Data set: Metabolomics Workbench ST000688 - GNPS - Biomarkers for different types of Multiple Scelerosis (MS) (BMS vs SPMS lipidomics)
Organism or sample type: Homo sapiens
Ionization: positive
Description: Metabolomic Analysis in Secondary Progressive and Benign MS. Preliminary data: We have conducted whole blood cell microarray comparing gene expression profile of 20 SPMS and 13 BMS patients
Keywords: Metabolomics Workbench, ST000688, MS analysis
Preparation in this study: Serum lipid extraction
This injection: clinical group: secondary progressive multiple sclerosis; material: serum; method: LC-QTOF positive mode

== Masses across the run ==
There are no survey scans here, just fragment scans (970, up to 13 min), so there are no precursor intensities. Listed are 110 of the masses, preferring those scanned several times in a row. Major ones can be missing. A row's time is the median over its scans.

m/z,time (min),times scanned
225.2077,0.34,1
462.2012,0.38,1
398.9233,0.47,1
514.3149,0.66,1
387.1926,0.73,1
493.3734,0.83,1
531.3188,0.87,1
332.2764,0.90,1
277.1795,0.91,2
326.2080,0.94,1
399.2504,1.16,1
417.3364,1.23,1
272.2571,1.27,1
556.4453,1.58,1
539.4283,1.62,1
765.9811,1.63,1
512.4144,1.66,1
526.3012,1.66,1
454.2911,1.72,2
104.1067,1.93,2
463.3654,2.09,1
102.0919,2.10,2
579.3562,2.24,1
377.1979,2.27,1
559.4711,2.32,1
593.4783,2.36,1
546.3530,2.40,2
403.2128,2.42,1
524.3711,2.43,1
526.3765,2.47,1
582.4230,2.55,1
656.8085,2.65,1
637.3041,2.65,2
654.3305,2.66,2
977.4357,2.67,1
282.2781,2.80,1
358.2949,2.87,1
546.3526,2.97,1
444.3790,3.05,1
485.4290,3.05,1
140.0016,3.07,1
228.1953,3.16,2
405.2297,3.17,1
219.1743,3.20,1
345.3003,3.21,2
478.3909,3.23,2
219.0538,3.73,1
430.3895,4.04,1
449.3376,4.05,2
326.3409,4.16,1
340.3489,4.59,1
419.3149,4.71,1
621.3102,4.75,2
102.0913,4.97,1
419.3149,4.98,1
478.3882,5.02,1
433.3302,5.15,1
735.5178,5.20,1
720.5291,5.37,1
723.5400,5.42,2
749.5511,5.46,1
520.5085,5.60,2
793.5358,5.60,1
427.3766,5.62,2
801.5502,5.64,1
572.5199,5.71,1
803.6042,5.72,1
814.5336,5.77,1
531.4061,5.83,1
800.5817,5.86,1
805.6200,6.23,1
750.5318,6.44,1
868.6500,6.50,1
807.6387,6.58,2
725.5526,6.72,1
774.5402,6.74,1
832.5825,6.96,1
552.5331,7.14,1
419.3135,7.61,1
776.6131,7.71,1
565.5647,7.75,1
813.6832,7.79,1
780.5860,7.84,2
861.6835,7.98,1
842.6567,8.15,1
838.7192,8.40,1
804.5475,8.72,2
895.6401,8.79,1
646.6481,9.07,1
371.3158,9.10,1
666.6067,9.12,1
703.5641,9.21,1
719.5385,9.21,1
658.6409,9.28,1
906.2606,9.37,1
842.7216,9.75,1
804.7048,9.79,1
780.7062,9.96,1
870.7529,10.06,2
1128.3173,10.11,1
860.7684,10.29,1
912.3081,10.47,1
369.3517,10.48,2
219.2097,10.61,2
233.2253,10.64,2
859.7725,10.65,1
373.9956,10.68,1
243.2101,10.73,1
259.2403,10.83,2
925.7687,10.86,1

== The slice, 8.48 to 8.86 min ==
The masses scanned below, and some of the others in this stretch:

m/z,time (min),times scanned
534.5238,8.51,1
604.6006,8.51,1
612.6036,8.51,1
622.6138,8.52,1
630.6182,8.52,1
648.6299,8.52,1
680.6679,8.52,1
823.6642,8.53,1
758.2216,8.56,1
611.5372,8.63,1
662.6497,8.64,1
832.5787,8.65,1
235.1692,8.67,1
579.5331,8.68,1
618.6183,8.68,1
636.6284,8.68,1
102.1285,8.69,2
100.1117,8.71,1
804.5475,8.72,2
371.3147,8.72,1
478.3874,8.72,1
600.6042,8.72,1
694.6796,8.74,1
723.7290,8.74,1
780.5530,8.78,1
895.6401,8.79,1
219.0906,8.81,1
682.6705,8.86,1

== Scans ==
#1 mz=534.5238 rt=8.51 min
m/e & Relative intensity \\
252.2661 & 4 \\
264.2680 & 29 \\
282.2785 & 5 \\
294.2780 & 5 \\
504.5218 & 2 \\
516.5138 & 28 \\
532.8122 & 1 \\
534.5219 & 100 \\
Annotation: ceramide; Cer 18:1;O2/17:0; C35H69NO3; [M+H-H2O]+.
Peak formulas, by exact mass: 534.5219 precursor | 516.5138 C35H66NO+ (loss of H2O) | 294.2780 C19H36NO+ | 282.2785 C18H36NO+ | 264.2680 C18H34N+

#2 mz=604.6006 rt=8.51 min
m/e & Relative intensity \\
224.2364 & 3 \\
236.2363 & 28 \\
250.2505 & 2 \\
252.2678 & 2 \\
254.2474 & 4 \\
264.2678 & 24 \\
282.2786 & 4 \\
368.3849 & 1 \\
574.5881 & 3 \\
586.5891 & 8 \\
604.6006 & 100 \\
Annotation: The ion is C40H78NO2+. (p = 0.99). Class: Sphingolipids.
Peak formulas, by exact mass: 604.6006 precursor | 586.5891 C40H76NO+ (loss of H2O) | 574.5881 C39H76NO+ (loss of CH2O) | 282.2786 C18H36NO+ | 264.2678 C18H34N+ | 254.2474 C16H32NO+ | 252.2678 C17H34N+ | 236.2363 C16H30N+ | 224.2364 C15H30N+

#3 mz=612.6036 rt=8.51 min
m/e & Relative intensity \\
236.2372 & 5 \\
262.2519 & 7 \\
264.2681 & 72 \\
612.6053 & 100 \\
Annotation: Tentative composition C42H78NO+. This ion alone may not settle the call. (p = 0.83).
Peak formulas, by exact mass: 612.6053 precursor | 264.2681 C18H34N+ | 262.2519 C18H32N+ | 236.2372 C16H30N+

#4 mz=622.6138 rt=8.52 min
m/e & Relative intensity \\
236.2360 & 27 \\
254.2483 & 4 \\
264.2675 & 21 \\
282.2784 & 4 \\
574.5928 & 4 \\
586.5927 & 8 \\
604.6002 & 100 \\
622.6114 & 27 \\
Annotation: A weak lead: Cer 40:1;O2, C40H79NO3, [M+H]+. (p = 0.56).
Peak formulas, by exact mass: 622.6114 precursor | 604.6002 C40H78NO2+ (loss of H2O) | 586.5927 C40H76NO+ (loss of 2 H2O) | 574.5928 C39H76NO+ (loss of CH4O2) | 264.2675 C18H34N+ | 236.2360 C16H30N+

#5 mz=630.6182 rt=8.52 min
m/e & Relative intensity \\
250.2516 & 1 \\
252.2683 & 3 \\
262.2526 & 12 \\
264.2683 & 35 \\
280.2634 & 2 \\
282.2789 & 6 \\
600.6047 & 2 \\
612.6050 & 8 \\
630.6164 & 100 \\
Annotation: The ion is C42H80NO2+. (p = 1.00). Class: Sphingolipids.
Peak formulas, by exact mass: 630.6164 precursor | 612.6050 C42H78NO+ (loss of H2O) | 600.6047 C41H78NO+ (loss of CH2O) | 282.2789 C18H36NO+ | 280.2634 C18H34NO+ | 264.2683 C18H34N+ | 262.2526 C18H32N+ | 252.2683 C17H34N+

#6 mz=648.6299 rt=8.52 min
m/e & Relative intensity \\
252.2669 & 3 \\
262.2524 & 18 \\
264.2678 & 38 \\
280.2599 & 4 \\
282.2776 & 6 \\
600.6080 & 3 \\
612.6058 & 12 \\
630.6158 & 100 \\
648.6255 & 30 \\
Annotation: [M+H]+ of Cer 42:2;O2, C42H81NO3 (rule-based lipid annotation).
Peak formulas, by exact mass: 648.6255 precursor | 630.6158 C42H80NO2+ (loss of H2O) | 612.6058 C42H78NO+ (loss of 2 H2O) | 282.2776 C18H36NO+ | 264.2678 C18H34N+ | 262.2524 C18H32N+

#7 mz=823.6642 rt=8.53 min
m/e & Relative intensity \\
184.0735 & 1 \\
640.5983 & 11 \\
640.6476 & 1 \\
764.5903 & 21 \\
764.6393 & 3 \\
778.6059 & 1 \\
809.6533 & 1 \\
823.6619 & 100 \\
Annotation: Likely formula C46H93N2O6P ([M+Na]+, ion C46H93N2NaO6P+). (p = 0.95). Class: Sphingolipids.
Peak formulas, by exact mass: 823.6619 precursor | 764.5903 C43H84NNaO6P+ (loss of C3H9N)

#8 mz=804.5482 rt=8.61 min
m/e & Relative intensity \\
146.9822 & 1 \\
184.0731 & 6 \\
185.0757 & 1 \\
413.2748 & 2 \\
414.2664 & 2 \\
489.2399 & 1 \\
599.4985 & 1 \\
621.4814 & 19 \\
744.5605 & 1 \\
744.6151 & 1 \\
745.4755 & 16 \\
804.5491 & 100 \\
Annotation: Likely formula C44H80NO8P ([M+Na]+, ion C44H80NNaO8P+). (p = 0.72). Class: Glycerophospholipids.
Peak formulas, by exact mass: 804.5491 precursor | 745.4755 C41H71NaO8P+ (loss of C3H9N)

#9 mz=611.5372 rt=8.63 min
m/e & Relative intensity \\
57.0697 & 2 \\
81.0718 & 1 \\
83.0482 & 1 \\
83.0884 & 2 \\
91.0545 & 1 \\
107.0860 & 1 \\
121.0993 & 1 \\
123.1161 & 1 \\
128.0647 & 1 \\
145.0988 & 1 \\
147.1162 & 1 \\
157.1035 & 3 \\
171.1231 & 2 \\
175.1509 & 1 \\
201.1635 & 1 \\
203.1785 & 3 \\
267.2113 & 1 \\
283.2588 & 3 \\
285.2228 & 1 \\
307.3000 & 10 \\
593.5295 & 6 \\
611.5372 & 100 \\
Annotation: Tentative composition C39H72NaO3+. A better scan would help confirm this. (p = 0.74).
Peak formulas, by exact mass: 611.5372 precursor | 593.5295 C39H70NaO2+ (loss of H2O) | 307.3000 C21H39O+ | 285.2228 C20H29O+ | 267.2113 C20H27+ | 203.1785 C15H23+ | 201.1635 C15H21+ | 147.1162 C11H15+ | 123.1161 C9H15+ | 107.0860 C8H11+ | 91.0545 C7H7+ | 83.0482 C5H7O+ | 57.0697 C4H9+

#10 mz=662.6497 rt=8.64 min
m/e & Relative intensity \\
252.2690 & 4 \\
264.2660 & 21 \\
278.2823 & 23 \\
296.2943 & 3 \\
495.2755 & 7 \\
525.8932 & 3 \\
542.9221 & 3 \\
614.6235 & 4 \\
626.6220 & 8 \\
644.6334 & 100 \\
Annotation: A weak lead: Cer 43:2;O2, C43H83NO3, [M+H]+. (p = 0.58).
Peak formulas, by exact mass: 644.6334 C43H82NO2+ (loss of H2O) | 626.6220 C43H80NO+ (loss of 2 H2O) | 278.2823 C19H36N+

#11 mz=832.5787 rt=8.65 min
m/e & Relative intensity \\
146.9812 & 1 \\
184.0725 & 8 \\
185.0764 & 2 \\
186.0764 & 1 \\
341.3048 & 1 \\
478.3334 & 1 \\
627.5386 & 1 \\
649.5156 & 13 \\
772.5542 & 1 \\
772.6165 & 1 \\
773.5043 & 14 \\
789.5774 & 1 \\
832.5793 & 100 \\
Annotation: Tentative composition C46H84NNaO8P+. (p = 0.61). Class: Glycerophospholipids.
Peak formulas, by exact mass: 832.5793 precursor | 789.5774 C45H83NaO7P+ (loss of HNCO) | 773.5043 C43H75NaO8P+ (loss of C3H9N) | 341.3048 C21H41O3+ | 146.9812 C2H5NaO4P+

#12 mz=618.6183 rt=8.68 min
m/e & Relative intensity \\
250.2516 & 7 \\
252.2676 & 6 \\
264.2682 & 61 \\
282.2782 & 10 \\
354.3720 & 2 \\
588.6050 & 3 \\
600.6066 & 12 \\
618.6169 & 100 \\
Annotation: The ion is C41H80NO2+. (p = 1.00). Class: Sphingolipids.
Peak formulas, by exact mass: 618.6169 precursor | 600.6066 C41H78NO+ (loss of H2O) | 588.6050 C40H78NO+ (loss of CH2O) | 282.2782 C18H36NO+ | 264.2682 C18H34N+ | 252.2676 C17H34N+ | 250.2516 C17H32N+

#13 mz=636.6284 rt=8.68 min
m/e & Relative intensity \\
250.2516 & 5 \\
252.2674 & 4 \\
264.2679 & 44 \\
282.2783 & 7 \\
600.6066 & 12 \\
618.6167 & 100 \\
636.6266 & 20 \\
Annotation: ceramide; Cer 18:1;O2/23:0; C41H81NO3; [M+H]+. Double-bond positions are not determined.
Peak formulas, by exact mass: 636.6266 precursor | 618.6167 C41H80NO2+ (loss of H2O) | 600.6066 C41H78NO+ (loss of 2 H2O) | 282.2783 C18H36NO+ | 264.2679 C18H34N+ | 250.2516 C17H32N+

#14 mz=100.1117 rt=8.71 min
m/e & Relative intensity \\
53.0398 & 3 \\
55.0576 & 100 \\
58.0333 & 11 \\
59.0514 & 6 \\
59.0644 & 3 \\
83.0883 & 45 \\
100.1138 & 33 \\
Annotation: The ion is C6H14N+. A better scan would help confirm this. Much of the strong signal is not assigned to this ion.

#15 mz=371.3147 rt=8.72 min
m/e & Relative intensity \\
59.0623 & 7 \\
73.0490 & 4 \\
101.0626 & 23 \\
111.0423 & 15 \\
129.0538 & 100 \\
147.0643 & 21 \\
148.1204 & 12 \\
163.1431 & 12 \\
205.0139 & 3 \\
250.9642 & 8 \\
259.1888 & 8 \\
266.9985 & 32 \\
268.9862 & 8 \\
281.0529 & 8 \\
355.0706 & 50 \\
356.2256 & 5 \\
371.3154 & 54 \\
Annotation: The ion is C22H43O4+. A better scan would help confirm this.

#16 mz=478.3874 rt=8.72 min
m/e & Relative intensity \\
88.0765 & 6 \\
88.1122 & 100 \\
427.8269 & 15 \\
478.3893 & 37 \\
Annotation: Tentative composition C29H52NO4+. (p = 0.87).
Peak formulas, by exact mass: 478.3893 precursor | 88.1122 C5H14N+ | 88.0765 C4H10NO+

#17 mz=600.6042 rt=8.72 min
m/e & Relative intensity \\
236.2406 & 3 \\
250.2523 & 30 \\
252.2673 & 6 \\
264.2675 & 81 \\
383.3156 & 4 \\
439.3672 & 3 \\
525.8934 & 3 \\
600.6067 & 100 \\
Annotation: Comes out with scan 13, and the two masses fit one molecule, C41H81NO3, as [M+H]+ there and [M+H-2H2O]+ here. Probably Cer 41:1;O2, C41H81NO3, as [M+H-2H2O]+. (p = 0.80).
Peak formulas, by exact mass: 600.6067 precursor | 264.2675 C18H34N+ | 252.2673 C17H34N+ | 250.2523 C17H32N+

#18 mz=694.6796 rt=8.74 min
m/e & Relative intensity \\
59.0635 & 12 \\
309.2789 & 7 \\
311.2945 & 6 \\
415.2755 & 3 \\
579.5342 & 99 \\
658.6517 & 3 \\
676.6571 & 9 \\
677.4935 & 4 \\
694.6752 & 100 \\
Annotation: Likely inorganic or metal-containing ion. (p = 0.80)

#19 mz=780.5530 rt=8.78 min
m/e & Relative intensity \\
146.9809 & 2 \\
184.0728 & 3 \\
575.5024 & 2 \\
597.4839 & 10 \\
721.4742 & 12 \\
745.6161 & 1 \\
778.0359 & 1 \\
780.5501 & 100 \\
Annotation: Tentative composition C42H80NNaO8P+. A better scan would help confirm this. (p = 0.77).
Peak formulas, by exact mass: 780.5501 precursor | 721.4742 C39H71NaO8P+ (loss of C3H9N) | 146.9809 C2H5NaO4P+

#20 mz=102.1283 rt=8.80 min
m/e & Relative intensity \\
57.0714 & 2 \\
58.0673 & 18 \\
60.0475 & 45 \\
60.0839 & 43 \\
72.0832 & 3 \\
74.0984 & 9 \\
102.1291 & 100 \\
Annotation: Tentative composition C6H16N+.

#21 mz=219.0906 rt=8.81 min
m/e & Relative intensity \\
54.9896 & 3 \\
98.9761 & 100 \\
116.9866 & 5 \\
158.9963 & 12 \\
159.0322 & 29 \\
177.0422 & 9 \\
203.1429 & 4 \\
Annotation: Likely metal adduct ion. (p = 0.71)

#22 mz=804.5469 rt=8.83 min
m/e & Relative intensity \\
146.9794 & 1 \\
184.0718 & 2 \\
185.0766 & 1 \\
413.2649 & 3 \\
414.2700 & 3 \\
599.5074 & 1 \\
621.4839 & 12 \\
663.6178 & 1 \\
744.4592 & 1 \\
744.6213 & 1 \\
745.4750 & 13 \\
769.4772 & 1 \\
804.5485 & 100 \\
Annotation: Likely formula C44H80NO8P ([M+Na]+, ion C44H80NNaO8P+). (p = 0.72). Class: Glycerophospholipids.
Peak formulas, by exact mass: 804.5485 precursor | 745.4750 C41H71NaO8P+ (loss of C3H9N) | 184.0718 C10H11NNaO+

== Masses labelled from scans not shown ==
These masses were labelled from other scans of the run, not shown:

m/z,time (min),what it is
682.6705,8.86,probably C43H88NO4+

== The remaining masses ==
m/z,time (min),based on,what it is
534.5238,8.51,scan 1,"Cer 18:1;O2/17:0, C35H69NO3 [M+H-H2O]+"
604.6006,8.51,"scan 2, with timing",probably [M+H-H2O]+ of the molecule that gives 622.6138 (tentatively Cer 40:1;O2)
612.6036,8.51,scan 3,tentatively C42H78NO+
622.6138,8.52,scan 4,"tentatively Cer 40:1;O2, C40H79NO3 [M+H]+"
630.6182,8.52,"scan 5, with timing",probably [M+H-H2O]+ of the molecule that gives 648.6299 (Cer 42:2;O2)
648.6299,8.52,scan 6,"Cer 42:2;O2, C42H81NO3 [M+H]+"
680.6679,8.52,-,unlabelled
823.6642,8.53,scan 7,probably C46H93N2O6P [M+Na]+
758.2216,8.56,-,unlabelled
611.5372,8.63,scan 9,tentatively C39H72NaO3+
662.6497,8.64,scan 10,"tentatively Cer 43:2;O2, C43H83NO3 [M+H]+"
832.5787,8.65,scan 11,tentatively C46H84NNaO8P+
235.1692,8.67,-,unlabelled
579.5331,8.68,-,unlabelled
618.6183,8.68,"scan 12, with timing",probably [M+H-H2O]+ of the molecule that gives 636.6284 (Cer 18:1;O2/23:0)
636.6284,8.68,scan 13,"Cer 18:1;O2/23:0, C41H81NO3 [M+H]+"
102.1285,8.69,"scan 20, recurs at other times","tentatively C6H16N+ (perhaps background, or a peak's tail)"
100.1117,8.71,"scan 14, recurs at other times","probably C6H14N+ (the spectrum may be mixed) (perhaps background, or a peak's tail)"
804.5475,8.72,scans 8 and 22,probably C44H80NO8P [M+Na]+
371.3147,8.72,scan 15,probably C22H43O4+
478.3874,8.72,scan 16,tentatively C29H52NO4+
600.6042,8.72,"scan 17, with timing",probably [M+H-2H2O]+ of the molecule that gives 636.6284 (Cer 18:1;O2/23:0)
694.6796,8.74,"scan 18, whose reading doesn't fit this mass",unlabelled
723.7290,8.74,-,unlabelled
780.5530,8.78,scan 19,tentatively C42H80NNaO8P+
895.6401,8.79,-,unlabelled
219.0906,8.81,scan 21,probably a metal adduct ion

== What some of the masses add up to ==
- At 8.52 min, 2 masses probably come from one molecule, tentatively Cer 40:1;O2 (C40H79NO3): 622.6138 [M+H]+ and 604.6006 [M+H-H2O]+.
- At 8.52 min, 2 masses probably come from one molecule, Cer 42:2;O2 (C42H81NO3): 648.6299 [M+H]+ and 630.6182 [M+H-H2O]+.
- At 8.68 min, 3 masses probably come from one molecule, Cer 18:1;O2/23:0 (C41H81NO3): 636.6284 [M+H]+, 618.6183 [M+H-H2O]+ and 600.6042 [M+H-2H2O]+.